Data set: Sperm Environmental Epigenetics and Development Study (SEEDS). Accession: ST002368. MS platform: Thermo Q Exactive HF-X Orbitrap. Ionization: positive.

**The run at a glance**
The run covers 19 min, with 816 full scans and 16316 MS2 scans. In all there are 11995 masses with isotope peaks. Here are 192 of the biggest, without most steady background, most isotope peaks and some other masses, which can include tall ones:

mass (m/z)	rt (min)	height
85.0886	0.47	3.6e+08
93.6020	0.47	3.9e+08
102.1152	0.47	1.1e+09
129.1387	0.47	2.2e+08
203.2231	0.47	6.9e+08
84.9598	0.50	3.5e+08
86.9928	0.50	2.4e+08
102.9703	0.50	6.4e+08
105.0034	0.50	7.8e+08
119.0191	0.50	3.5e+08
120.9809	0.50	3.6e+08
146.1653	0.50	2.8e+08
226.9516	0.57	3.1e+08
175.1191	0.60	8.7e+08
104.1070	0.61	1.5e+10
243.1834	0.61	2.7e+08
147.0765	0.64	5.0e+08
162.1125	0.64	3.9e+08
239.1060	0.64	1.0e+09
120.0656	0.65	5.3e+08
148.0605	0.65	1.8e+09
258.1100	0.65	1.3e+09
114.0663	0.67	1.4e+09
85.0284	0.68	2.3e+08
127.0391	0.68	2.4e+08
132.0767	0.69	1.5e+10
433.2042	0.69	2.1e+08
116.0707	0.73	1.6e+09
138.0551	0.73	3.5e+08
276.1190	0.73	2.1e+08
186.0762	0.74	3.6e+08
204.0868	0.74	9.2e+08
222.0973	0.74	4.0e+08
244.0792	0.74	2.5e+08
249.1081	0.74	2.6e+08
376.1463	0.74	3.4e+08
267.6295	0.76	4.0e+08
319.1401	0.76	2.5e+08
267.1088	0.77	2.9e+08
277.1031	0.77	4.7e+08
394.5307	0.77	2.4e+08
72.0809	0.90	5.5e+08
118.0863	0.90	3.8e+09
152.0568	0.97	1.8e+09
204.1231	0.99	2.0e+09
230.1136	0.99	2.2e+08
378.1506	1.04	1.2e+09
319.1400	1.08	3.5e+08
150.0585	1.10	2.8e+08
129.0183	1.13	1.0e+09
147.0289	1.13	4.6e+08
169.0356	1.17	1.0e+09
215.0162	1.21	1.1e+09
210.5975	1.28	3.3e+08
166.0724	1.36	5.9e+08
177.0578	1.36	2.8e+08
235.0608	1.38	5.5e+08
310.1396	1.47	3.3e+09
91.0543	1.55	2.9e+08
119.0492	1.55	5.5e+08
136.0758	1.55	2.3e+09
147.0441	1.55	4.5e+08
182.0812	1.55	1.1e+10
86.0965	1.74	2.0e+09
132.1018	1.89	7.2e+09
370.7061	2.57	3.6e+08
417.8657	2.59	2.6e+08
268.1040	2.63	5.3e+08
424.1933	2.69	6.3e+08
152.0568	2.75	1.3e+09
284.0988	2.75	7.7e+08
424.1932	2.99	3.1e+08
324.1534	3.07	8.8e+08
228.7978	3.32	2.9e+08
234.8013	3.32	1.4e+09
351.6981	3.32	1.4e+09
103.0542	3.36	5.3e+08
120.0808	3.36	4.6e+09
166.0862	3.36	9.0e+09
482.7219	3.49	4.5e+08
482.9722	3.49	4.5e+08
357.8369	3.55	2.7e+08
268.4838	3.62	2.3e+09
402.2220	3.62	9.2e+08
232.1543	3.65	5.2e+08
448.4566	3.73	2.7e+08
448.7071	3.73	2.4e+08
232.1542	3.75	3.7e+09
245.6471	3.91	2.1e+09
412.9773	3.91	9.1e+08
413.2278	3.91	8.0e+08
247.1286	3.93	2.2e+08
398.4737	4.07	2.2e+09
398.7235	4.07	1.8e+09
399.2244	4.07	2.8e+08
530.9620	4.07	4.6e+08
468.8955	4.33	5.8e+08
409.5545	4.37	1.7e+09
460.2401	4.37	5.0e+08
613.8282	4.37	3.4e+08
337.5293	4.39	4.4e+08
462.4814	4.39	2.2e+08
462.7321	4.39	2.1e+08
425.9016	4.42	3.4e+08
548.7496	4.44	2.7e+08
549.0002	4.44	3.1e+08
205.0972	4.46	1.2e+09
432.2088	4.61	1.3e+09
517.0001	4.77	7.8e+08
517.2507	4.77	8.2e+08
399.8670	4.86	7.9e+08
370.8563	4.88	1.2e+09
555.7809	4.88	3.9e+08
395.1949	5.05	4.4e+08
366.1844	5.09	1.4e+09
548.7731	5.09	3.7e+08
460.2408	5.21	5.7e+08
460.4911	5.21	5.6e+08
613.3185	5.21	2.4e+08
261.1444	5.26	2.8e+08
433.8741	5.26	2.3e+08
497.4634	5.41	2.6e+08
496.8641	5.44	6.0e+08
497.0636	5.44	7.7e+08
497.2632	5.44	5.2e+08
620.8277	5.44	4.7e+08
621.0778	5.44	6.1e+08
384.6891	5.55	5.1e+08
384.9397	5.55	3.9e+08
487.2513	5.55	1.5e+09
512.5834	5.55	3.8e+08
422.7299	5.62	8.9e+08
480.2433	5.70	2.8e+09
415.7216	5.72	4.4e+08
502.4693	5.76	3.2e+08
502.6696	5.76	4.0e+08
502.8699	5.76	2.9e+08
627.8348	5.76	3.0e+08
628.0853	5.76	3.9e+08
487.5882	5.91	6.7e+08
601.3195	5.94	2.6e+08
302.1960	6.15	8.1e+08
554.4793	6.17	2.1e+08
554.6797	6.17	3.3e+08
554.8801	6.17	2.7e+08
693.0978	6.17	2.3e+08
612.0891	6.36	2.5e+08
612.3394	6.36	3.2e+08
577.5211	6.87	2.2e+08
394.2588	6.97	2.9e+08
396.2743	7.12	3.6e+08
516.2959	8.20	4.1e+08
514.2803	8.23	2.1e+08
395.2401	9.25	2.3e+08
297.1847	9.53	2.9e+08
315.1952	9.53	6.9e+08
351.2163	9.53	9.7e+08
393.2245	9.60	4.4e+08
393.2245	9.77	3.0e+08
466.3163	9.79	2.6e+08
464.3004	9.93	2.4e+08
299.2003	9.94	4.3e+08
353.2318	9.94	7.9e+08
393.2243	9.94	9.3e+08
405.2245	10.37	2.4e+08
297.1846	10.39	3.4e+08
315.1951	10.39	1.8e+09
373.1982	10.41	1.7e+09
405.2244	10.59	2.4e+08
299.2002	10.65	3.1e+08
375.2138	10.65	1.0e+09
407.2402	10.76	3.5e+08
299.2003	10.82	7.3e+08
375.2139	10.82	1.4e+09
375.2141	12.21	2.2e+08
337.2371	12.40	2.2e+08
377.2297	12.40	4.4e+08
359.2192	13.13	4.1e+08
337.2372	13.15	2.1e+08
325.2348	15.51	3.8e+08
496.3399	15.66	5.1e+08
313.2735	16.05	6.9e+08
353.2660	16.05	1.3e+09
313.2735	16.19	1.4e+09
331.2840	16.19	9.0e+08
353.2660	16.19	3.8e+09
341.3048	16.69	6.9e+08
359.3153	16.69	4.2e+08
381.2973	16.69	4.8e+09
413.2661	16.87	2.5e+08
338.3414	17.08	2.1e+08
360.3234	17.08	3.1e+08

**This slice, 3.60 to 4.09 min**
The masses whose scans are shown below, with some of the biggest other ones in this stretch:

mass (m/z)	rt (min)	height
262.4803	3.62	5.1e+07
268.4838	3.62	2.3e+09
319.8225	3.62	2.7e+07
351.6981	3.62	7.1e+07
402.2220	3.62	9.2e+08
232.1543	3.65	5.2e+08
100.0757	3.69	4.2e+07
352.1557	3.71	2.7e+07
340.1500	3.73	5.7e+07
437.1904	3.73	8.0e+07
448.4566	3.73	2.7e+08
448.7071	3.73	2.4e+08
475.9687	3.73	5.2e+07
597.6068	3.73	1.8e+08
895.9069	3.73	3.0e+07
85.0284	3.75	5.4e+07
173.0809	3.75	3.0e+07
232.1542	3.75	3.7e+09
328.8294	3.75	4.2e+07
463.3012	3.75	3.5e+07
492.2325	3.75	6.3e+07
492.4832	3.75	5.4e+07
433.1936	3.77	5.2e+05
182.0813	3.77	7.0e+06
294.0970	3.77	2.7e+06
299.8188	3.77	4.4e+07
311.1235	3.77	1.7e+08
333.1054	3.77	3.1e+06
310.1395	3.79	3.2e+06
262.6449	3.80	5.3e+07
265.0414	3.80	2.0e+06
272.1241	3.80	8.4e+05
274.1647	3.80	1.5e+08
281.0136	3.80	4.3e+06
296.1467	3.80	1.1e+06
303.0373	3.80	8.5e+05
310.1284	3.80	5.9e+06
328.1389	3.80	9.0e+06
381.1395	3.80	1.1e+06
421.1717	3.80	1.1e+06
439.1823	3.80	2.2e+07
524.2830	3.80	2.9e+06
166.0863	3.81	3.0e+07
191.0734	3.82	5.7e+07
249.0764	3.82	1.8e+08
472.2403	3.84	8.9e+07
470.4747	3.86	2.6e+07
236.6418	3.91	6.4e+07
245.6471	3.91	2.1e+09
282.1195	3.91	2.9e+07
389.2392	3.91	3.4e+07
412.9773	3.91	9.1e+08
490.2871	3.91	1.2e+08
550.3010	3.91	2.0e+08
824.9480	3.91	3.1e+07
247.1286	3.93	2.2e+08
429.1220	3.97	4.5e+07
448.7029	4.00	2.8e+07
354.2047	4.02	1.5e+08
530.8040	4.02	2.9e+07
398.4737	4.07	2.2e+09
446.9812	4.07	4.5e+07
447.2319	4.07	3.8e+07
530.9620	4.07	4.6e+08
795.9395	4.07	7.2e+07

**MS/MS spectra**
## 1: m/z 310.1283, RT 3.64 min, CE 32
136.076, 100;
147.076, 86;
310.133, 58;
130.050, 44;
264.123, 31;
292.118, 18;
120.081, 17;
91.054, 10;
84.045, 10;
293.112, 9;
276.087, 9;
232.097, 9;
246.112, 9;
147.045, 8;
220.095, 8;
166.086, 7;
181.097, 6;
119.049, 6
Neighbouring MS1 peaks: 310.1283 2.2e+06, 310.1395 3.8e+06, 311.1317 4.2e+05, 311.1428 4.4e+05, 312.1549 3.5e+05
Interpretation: Mass differences fit CH2O2 to 264.123. Low-mass fragments fit 147.076 C5H11N2O3+, 136.076 C8H10NO+, 130.050 C5H8NO3+, 120.081 C8H10N+, 91.054 C7H7+, 84.045 C4H6NO+. Commonly read as 136.076 (tyrosine immonium), 120.081 (phenylalanine immonium), though other structures fit. The spectrum may be mixed.

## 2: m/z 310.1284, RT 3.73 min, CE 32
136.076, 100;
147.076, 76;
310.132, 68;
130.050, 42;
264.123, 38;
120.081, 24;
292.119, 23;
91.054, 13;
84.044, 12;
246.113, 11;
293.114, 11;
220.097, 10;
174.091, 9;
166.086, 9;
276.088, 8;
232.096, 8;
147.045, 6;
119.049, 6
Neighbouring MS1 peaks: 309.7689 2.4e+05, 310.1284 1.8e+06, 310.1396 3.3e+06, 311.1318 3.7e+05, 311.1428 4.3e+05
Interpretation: Mass differences fit CH2O2 to 264.123. Low-mass fragments fit 147.076 C5H11N2O3+, 136.076 C8H10NO+, 130.050 C5H8NO3+, 120.081 C8H10N+, 91.054 C7H7+, 84.044 C4H6NO+. Commonly read as 136.076 (tyrosine immonium), 120.081 (phenylalanine immonium), though other structures fit. The spectrum may be mixed.

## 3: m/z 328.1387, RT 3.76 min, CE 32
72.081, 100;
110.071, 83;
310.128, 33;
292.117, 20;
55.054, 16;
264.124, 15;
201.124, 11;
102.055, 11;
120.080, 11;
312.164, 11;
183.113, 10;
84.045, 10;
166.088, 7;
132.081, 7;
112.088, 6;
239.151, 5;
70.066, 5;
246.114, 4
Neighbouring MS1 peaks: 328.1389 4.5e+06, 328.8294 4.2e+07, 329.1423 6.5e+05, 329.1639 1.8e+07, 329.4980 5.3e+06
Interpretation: C15H22NO7+; most likely C15H21NO7 as [M+H]+. No structure assigned. Estimated probability 0.92. Likely class: Carboxylic acids and derivatives. A better scan would help confirm this. The spectrum may be mixed.
Possible structures for C15H21NO7 [M+H]+ (probability): O=CC(NC(Cc1ccccc1)C(=O)O)C(O)C(O)C(O)CO: 0.25 | 2-amino-4,6,7,8,9-pentahydroxy-1-phenylnonane-3,5-dione, NC(Cc1ccccc1)C(=O)C(O)C(=O)C(O)C(O)C(O)CO: 0.06 | NC(Cc1ccccc1)C(=O)OC(C=O)C(O)C(O)C(O)CO: 0.05 | none of these: 0.64
Peak assignments: 55.054: C4H7+ | 70.066: C4H8N+ | 72.081: C4H10N+ | 84.045: C4H6NO+ | 102.055: C4H8NO2+ | 120.080: C8H10N+ | 132.081: C9H10N+ | 264.124: C14H18NO4+ | 292.117: C15H18NO5+ | 310.128: C15H20NO6+

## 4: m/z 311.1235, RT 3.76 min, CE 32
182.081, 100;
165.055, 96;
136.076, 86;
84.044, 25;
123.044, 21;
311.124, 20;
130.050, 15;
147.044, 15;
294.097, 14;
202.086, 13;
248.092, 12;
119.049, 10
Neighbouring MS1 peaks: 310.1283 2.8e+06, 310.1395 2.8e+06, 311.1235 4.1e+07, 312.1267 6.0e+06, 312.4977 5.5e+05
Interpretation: Level 2: Glutamyltyrosine | C14H18N2O6 | [M+H]+ | NC(CCC(=O)NC(Cc1ccc(O)cc1)C(=O)O)C(=O)O. (Carboxylic acids and derivatives).
Peak assignments: 84.044: C4H6NO+ | 119.049: C8H7O+ | 123.044: C7H7O2+ | 130.050: C5H8NO3+ | 136.076: C8H10NO+ tyrosine immonium | 147.044: C9H7O2+ | 165.055: C9H9O3+ | 182.081: C9H12NO3+ | 202.086: C12H12NO2+ | 248.092: C13H14NO4+ | 294.097: C14H16NO6+ | 311.124: C14H19N2O6+ precursor

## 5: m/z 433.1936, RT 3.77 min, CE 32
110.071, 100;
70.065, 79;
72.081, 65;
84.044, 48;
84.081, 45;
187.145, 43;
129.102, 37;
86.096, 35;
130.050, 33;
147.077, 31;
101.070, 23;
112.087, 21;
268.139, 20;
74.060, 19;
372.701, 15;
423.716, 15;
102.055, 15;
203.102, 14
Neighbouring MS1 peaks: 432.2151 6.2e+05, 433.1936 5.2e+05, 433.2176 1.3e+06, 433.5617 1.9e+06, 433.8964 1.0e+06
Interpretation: Low-mass fragments fit 147.077 C5H11N2O3+, 130.050 C5H8NO3+, 129.102 C6H13N2O+, 112.087 C5H10N3+, 110.071 C5H8N3+, 102.055 C4H8NO2+, 101.070 C4H9N2O+, 86.096 C5H12N+, 84.081 C5H10N+, 84.044 C4H6NO+, 74.060 C3H8NO+, 72.081 C4H10N+, 70.065 C4H8N+. Commonly read as 110.071 (histidine immonium), 86.096 (leucine or isoleucine immonium), 84.081 (lysine or pipecolate immonium), though other structures fit. Tentative formulas, best first: C17H29N4O9+, score 0.46; C18H33N4O4S2+, score 0.45. The spectrum may be mixed.

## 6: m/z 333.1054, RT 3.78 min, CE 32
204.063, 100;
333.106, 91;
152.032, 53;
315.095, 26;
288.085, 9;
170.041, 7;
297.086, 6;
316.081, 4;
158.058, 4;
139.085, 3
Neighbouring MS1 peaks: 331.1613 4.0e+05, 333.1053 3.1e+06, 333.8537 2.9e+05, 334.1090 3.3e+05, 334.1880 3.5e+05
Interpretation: Comes out with scan 4, and the two masses fit one molecule, C14H18N2O6, as [M+H]+ there and [M+Na]+ here. [M+Na]+ of C14H18N2O6; a weak lead is Glutamyltyrosine, NC(CCC(=O)NC(Cc1ccc(O)cc1)C(=O)O)C(=O)O or something close to it. Estimated probability 0.66. Likely class: Carboxylic acids and derivatives.
Possible structures for C14H18N2O6 [M+Na]+ (probability): Glutamyltyrosine, NC(CCC(=O)NC(Cc1ccc(O)cc1)C(=O)O)C(=O)O: 0.13 | NC(CCC(=O)OC(=O)C(N)Cc1ccc(O)cc1)C(=O)O: 0.06 | none of these: 0.81
Peak assignments: 152.032: C5H7NNaO3+ | 204.063: C9H11NNaO3+ | 288.085: C13H15NNaO5+ | 315.095: C14H16N2NaO5+ | 333.106: C14H18N2NaO6+ precursor

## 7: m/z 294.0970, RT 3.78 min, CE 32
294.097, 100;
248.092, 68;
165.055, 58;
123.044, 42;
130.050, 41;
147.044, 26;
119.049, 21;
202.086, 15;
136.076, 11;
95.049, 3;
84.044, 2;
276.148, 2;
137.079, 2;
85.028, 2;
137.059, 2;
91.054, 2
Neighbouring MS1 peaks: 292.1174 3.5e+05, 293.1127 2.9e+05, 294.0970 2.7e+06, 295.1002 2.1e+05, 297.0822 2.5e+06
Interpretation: Appears at about the same time as scan 4, and the two masses fit one molecule, C14H18N2O6, as [M+H]+ there and [M+H-NH3]+ here. So this ion is probably C14H16NO6+.
Peak assignments: 84.044: C4H6NO+ | 119.049: C8H7O+ | 123.044: C7H7O2+ | 130.050: C5H8NO3+ | 147.044: C9H7O2+ | 165.055: C9H9O3+ | 202.086: C12H12NO2+ | 248.092: C13H14NO4+ | 294.097: C14H16NO6+ precursor

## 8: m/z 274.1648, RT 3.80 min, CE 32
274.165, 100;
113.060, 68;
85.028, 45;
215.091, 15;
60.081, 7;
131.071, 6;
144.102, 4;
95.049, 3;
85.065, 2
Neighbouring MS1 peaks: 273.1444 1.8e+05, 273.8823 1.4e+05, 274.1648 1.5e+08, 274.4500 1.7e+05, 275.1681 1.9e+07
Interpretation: Level 3: CAR 6:1;O | C13H23NO5 | [M+H]+. Only the carbons, unsaturation and extra oxygens of the chain are known.
Peak assignments: 60.081: C3H10N+ | 85.028: C4H5O2+ | 95.049: C6H7O+ | 113.060: C6H9O2+ | 131.071: C6H11O3+ | 144.102: C7H14NO2+ | 215.091: C10H15O5+ | 274.165: C13H24NO5+ precursor

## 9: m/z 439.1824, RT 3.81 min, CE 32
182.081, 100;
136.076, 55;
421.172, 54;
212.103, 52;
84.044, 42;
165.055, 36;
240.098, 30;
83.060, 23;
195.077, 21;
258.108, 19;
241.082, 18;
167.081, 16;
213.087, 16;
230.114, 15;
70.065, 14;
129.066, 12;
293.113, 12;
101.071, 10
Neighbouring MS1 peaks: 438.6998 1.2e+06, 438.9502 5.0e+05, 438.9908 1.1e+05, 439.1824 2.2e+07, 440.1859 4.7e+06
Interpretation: [M+H]+ of C19H26N4O8; a weak lead is Gln-Glu-Tyr, NC(=O)CCC(N)C(=O)NC(CCC(=O)O)C(=O)NC(Cc1ccc(O)cc1)C(=O)O or something close to it. Estimated probability 0.53.
Possible structures for C19H26N4O8 [M+H]+ (probability): Gln-Glu-Tyr, NC(=O)CCC(N)C(=O)NC(CCC(=O)O)C(=O)NC(Cc1ccc(O)cc1)C(=O)O: 0.41 | Glu-Gln-Tyr, NC(=O)CCC(NC(=O)C(N)CCC(=O)O)C(=O)NC(Cc1ccc(O)cc1)C(=O)O: 0.15 | none of these: 0.44
Peak assignments: 70.065: C4H8N+ | 83.060: C4H7N2+ | 84.044: C4H6NO+ | 101.071: C4H9N2O+ | 129.066: C5H9N2O2+ | 136.076: C8H10NO+ | 165.055: C9H9O3+ | 167.081: C8H11N2O2+ | 182.081: C9H12NO3+ | 195.077: C9H11N2O3+ | 212.103: C9H14N3O3+ | 213.087: C9H13N2O4+ | 230.114: C9H16N3O4+ | 240.098: C10H14N3O4+ | 241.082: C10H13N2O5+ | 258.108: C10H16N3O5+ | 293.113: C14H17N2O5+ | 421.172: C19H25N4O7+

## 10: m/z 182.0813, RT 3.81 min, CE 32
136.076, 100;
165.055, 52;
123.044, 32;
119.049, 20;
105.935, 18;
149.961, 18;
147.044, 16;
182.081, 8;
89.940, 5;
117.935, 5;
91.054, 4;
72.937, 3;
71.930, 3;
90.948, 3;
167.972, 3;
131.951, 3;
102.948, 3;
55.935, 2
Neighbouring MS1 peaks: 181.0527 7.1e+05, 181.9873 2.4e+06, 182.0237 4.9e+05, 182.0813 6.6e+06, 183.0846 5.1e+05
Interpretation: Elutes with scan 4, which has this ion among its fragments, so it may be a piece formed before the scan. Without that clue: Level 2: Tyrosine | C9H11NO3 | [M+H]+ | NC(Cc1ccc(O)cc1)C(=O)O. Class: Carboxylic acids and derivatives.
Peak assignments: 91.054: C7H7+ | 119.049: C8H7O+ | 123.044: C7H7O2+ | 136.076: C8H10NO+ | 147.044: C9H7O2+ | 165.055: C9H9O3+ | 182.081: C9H12NO3+ precursor

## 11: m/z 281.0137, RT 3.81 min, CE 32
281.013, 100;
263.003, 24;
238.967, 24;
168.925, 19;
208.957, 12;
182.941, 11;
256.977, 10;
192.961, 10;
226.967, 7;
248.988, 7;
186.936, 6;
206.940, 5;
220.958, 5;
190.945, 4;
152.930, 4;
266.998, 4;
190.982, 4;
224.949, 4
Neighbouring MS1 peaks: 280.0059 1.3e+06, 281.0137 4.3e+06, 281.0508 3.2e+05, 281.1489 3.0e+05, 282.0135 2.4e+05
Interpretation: Likely inorganic or metal-containing ion. Estimated probability 0.80.

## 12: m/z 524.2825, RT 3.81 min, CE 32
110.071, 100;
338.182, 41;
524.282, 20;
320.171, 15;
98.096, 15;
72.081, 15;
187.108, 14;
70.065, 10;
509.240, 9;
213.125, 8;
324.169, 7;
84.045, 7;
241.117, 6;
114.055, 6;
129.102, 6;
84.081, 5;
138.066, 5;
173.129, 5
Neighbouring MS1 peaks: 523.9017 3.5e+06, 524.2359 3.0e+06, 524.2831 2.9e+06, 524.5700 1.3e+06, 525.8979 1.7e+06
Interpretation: Low-mass fragments fit 129.102 C6H13N2O+, 114.055 C5H8NO2+, 110.071 C5H8N3+, 98.096 C6H12N+, 84.081 C5H10N+, 84.045 C4H6NO+, 72.081 C4H10N+, 70.065 C4H8N+. Commonly read as 110.071 (histidine immonium), though other structures fit. The spectrum may be mixed.

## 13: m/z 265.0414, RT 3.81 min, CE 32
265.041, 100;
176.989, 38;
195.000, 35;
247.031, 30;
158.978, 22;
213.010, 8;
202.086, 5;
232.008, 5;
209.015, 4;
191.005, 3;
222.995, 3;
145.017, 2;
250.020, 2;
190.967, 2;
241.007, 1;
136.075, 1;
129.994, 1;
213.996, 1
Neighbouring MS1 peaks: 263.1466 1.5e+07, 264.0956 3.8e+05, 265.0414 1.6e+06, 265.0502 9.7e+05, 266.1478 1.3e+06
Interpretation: Mass differences fit H2O to 247.031. Tentative formulas, best first: C16H10O2P+, score 0.38.

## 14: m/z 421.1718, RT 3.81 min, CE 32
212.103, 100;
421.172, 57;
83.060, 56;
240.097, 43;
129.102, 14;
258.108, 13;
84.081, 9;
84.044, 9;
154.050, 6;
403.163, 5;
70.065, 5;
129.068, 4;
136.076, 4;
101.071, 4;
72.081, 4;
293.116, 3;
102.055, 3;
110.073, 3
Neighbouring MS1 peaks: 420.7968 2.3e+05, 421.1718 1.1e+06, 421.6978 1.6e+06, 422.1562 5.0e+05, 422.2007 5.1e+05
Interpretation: Appears at about the same time as scan 9, and together they fit one molecule, C19H26N4O8, as [M+H]+ there and [M+H-H2O]+ here. The ion is then C19H25N4O7+.
Peak assignments: 70.065: C4H8N+ | 83.060: C4H7N2+ | 84.044: C4H6NO+ | 84.081: C5H10N+ | 101.071: C4H9N2O+ | 129.102: C6H13N2O+ | 136.076: C8H10NO+ | 154.050: C7H8NO3+ | 212.103: C9H14N3O3+ | 258.108: C10H16N3O5+ | 403.163: C19H23N4O6+ | 421.172: C19H25N4O7+ precursor

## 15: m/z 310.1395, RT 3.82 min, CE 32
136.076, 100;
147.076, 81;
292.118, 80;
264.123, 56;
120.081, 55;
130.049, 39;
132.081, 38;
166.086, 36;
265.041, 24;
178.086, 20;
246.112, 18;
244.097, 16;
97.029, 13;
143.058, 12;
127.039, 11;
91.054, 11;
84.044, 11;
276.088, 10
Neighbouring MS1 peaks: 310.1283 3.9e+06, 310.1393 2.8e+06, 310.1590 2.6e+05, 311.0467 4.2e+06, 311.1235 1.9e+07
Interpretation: Low-mass fragments fit 147.076 C5H11N2O3+, 136.076 C8H10NO+, 132.081 C9H10N+, 130.049 C5H8NO3+, 127.039 C6H7O3+, 120.081 C8H10N+, 97.029 C5H5O2+, 91.054 C7H7+, 84.044 C4H6NO+. Commonly read as 136.076 (tyrosine immonium), 120.081 (phenylalanine immonium), though other structures fit. The spectrum may be mixed.

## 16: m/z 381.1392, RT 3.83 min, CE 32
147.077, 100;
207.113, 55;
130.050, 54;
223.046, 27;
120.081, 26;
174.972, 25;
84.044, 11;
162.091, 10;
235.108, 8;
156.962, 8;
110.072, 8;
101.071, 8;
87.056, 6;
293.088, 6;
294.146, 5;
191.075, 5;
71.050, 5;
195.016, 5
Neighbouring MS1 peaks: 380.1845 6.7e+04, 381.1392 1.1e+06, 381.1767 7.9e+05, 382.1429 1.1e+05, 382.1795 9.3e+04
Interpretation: Ion formula probably C14H22N4NaO7+. Another ion of the same compound would help confirm this. Estimated probability 0.58.
Peak assignments: 71.050: C4H7O+ | 84.044: C4H6NO+ | 87.056: C3H7N2O+ | 101.071: C4H9N2O+ | 110.072: C5H8N3+ | 120.081: C8H10N+ | 130.050: C5H8NO3+ | 147.077: C5H11N2O3+ | 162.091: C10H12NO+ | 207.113: C11H15N2O2+ | 223.046: C8H7N4O4+ | 235.108: C12H15N2O3+ | 293.088: C12H13N4O5+ | 294.146: C14H20N3O4+

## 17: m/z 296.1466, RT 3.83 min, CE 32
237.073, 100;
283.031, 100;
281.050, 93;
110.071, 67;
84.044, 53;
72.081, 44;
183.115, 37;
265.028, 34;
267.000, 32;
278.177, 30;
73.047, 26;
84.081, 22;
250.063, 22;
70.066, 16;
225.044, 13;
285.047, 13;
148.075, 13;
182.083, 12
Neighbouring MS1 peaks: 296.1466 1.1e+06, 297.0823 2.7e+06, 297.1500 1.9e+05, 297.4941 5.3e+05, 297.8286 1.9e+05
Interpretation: Appears at about the same time as scan 8, and together they fit one molecule, C13H23NO5, as [M+H]+ there and [M+Na]+ here. The ion is then C13H23NNaO5+.

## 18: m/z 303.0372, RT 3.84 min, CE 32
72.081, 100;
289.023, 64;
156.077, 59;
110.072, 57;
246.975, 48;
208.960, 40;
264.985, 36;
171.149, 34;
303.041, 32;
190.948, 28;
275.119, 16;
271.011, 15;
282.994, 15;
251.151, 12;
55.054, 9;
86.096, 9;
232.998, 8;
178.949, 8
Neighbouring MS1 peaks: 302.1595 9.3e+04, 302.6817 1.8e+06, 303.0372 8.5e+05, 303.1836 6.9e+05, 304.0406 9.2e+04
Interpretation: Mass differences fit C4H8 to 246.975. Low-mass fragments fit 86.096 C5H12N+, 72.081 C4H10N+, 55.054 C4H7+. The spectrum may be mixed.

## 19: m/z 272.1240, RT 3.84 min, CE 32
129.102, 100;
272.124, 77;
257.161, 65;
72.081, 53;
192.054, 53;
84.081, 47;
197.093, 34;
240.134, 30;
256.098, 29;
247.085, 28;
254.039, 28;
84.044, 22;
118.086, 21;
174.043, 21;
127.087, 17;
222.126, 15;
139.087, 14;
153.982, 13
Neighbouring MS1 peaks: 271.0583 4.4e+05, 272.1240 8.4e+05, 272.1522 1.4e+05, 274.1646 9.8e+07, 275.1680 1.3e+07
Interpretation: C11H18N3O5+; most likely C11H17N3O5 as [M+H]+. No structure assigned. Estimated probability 0.90. Likely class: Carboxylic acids and derivatives. A better scan would help confirm this.
Peak assignments: 72.081: C4H10N+ | 84.044: C4H6NO+ | 84.081: C5H10N+ | 118.086: C5H12NO2+ | 127.087: C6H11N2O+ | 129.102: C6H13N2O+ | 139.087: C7H11N2O+ | 174.043: C9H6N2O2+• | 197.093: C9H13N2O3+ | 272.124: C11H18N3O5+ precursor

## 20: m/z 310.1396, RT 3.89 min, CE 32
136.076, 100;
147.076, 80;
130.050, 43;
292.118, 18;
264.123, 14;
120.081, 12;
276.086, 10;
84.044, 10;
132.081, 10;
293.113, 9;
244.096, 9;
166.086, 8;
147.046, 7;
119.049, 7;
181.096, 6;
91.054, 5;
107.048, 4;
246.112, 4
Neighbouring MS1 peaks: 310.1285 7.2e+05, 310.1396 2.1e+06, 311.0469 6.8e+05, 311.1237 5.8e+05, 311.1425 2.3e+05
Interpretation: [M+H]+ of C14H19N3O5; probably tyrosylglutamine, NC(=O)CCC(NC(=O)C(N)Cc1ccc(O)cc1)C(=O)O or a near isomer. Estimated probability 0.75. Likely class: Carboxylic acids and derivatives.
Peak assignments: 84.044: C4H6NO+ | 91.054: C7H7+ | 119.049: C8H7O+ | 120.081: C8H10N+ | 130.050: C5H8NO3+ | 132.081: C9H10N+ | 136.076: C8H10NO+ | 147.076: C5H11N2O3+ | 166.086: C9H12NO2+ | 293.113: C14H17N2O5+

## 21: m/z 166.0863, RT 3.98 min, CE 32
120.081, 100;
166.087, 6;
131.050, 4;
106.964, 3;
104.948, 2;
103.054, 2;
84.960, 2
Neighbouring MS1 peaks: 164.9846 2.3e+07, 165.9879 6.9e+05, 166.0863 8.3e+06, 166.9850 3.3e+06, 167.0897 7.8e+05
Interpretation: Putatively Phenylalanine (C9H11NO2, [M+H]+): NC(Cc1ccccc1)C(=O)O. Class: Organic acids and derivatives > Carboxylic acids and derivatives.
Peak assignments: 103.054: C8H7+ | 120.081: C8H10N+ | 131.050: C9H7O+ | 166.087: C9H12NO2+ precursor

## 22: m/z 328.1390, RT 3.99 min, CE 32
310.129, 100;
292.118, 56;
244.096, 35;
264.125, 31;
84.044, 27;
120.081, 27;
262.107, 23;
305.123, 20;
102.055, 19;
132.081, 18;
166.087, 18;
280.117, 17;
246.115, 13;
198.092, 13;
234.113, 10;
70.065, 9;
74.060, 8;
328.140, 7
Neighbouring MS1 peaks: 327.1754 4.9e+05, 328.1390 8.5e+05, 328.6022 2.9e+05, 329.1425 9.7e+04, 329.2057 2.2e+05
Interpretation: C15H22NO7+; most likely C15H21NO7 as [M+H]+. No structure assigned. Estimated probability 0.96. Likely class: Carboxylic acids and derivatives.
Peak assignments: 70.065: C4H8N+ | 74.060: C3H8NO+ | 84.044: C4H6NO+ | 102.055: C4H8NO2+ | 120.081: C8H10N+ | 132.081: C9H10N+ | 166.087: C9H12NO2+ | 198.092: C13H12NO+ | 234.113: C13H16NO3+ | 244.096: C14H14NO3+ | 280.117: C14H18NO5+ | 292.118: C15H18NO5+ | 310.129: C15H20NO6+ | 328.140: C15H22NO7+ precursor

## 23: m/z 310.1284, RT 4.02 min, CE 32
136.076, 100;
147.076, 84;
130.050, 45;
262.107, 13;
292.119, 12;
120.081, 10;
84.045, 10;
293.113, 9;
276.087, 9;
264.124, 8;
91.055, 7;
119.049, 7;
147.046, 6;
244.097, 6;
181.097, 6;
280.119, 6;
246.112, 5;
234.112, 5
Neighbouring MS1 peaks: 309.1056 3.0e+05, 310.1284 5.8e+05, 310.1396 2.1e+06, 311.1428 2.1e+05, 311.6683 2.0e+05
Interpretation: This mass peaks at the same time as that of scan 3, and the two masses fit one molecule, C15H21NO7, as [M+H]+ there and [M+H-H2O]+ here. So this ion is probably C15H20NO6+.
Possible structures for C15H21NO7 [M+H-H2O]+ (probability): O=CC(NC(Cc1ccccc1)C(=O)O)C(O)C(O)C(O)CO: 0.20 | none of these: 0.80
Peak assignments: 84.045: C4H6NO+ | 91.055: C7H7+ | 119.049: C8H7O+ | 120.081: C8H10N+ | 130.050: C5H8NO3+ | 136.076: C8H10NO+ | 234.112: C13H16NO3+ | 244.097: C14H14NO3+ | 246.112: C14H16NO3+ | 262.107: C14H16NO4+ | 264.124: C14H18NO4+ | 276.087: C14H14NO5+ | 280.119: C14H18NO5+ | 292.119: C15H18NO5+

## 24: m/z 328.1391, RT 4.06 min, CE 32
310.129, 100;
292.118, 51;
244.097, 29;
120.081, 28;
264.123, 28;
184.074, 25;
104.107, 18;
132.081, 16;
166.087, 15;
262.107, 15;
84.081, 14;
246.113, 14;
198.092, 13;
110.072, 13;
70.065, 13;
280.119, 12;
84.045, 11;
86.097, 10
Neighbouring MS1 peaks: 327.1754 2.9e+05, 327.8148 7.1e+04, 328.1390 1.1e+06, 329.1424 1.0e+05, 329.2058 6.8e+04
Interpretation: C15H22NO7+; most likely C15H21NO7 as [M+H]+. No structure assigned. Estimated probability 0.97. Likely class: Carboxylic acids and derivatives.
Possible structures for C15H21NO7 [M+H]+ (probability): O=CC(NC(Cc1ccccc1)C(=O)O)C(O)C(O)C(O)CO: 0.16 | NC(Cc1ccccc1)C(=O)OC(C=O)C(O)C(O)C(O)CO: 0.03 | NC(Cc1ccccc1)C(=O)OC(C(O)C=O)C(O)C(O)CO: 0.03 | none of these: 0.78
Peak assignments: 70.065: C4H8N+ | 84.045: C4H6NO+ | 84.081: C5H10N+ | 86.097: C5H12N+ | 104.107: C5H14NO+ | 120.081: C8H10N+ | 132.081: C9H10N+ | 166.087: C9H12NO2+ | 198.092: C13H12NO+ | 244.097: C14H14NO3+ | 246.113: C14H16NO3+ | 262.107: C14H16NO4+ | 264.123: C14H18NO4+ | 280.119: C14H18NO5+ | 292.118: C15H18NO5+ | 310.129: C15H20NO6+

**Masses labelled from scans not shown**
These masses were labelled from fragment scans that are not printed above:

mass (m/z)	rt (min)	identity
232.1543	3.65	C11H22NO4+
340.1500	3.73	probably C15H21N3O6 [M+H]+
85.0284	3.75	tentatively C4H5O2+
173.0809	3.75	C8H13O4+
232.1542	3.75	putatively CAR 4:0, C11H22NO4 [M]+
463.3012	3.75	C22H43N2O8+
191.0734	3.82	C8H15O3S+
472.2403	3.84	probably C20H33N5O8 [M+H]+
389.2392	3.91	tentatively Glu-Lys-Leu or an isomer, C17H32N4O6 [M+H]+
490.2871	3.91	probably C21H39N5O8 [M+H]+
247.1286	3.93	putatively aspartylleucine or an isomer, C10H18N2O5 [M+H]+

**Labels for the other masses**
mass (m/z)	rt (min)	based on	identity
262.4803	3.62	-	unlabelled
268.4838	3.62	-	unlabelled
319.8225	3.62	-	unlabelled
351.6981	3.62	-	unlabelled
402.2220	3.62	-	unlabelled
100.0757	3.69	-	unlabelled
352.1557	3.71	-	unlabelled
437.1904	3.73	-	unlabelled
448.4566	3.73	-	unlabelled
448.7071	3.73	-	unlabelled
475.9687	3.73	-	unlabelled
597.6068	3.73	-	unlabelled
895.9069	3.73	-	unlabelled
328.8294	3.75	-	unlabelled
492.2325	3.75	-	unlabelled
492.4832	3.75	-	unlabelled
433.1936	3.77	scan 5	unlabelled
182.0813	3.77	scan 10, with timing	putatively Tyrosine, C9H11NO3 [M+H]+, though it may just be an in-source fragment of the molecule that gives 311.1235 (putatively Glutamyltyrosine)
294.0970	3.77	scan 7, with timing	probably [M+H-NH3]+ of the molecule that gives 311.1235 (putatively Glutamyltyrosine)
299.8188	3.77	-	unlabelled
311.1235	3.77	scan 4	putatively Glutamyltyrosine, C14H18N2O6 [M+H]+
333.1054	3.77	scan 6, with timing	probably [M+Na]+ of the molecule that gives 311.1235 (putatively Glutamyltyrosine)
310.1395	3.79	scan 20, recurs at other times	likely tyrosylglutamine or an isomer, C14H19N3O5 [M+H]+ (perhaps background, or a peak's tail)
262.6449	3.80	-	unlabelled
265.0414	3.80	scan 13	unlabelled
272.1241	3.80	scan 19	probably C11H17N3O5 [M+H]+
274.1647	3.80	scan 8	CAR 6:1;O, C13H23NO5 [M+H]+
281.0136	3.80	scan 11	probably an inorganic or metal-containing ion
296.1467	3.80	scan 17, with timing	probably [M+Na]+ of the molecule that gives 274.1647 (CAR 6:1;O)
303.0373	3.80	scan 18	unlabelled
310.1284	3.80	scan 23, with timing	probably [M+H-H2O]+ of the molecule that gives 328.1389 (C15H21NO7)
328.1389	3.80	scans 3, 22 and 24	probably C15H21NO7 [M+H]+ (the spectrum may be mixed)
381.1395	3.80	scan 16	tentatively C14H22N4NaO7+
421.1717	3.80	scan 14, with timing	probably [M+H-H2O]+ of the molecule that gives 439.1823 (tentatively Gln-Glu-Tyr or an isomer)
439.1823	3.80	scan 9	tentatively Gln-Glu-Tyr or an isomer, C19H26N4O8 [M+H]+
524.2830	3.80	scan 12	unlabelled
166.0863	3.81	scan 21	putatively Phenylalanine, C9H11NO2 [M+H]+
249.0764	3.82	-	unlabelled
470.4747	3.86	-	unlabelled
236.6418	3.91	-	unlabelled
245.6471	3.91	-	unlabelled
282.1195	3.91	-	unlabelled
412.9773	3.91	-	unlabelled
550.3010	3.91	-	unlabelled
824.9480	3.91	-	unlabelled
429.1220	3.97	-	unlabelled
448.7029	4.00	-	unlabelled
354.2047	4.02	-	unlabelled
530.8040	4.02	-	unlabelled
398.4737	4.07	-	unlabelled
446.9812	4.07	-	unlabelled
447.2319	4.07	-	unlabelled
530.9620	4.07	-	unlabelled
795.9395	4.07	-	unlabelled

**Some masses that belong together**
- At 3.77 min, 3 masses probably come from one molecule, putatively Glutamyltyrosine (C14H18N2O6): 311.1235 [M+H]+, 333.1054 [M+Na]+ and 294.0970 [M+H-NH3]+.
- At 3.80 min, 2 masses probably come from one molecule, CAR 6:1;O (C13H23NO5): 274.1647 [M+H]+ and 296.1467 [M+Na]+.
- At 3.80 min, 2 masses probably come from one molecule, tentatively Gln-Glu-Tyr or an isomer (C19H26N4O8): 439.1823 [M+H]+ and 421.1717 [M+H-H2O]+.
- At 3.80 min, 2 masses probably come from one molecule, C15H21NO7: 328.1389 [M+H]+ and 310.1284 [M+H-H2O]+.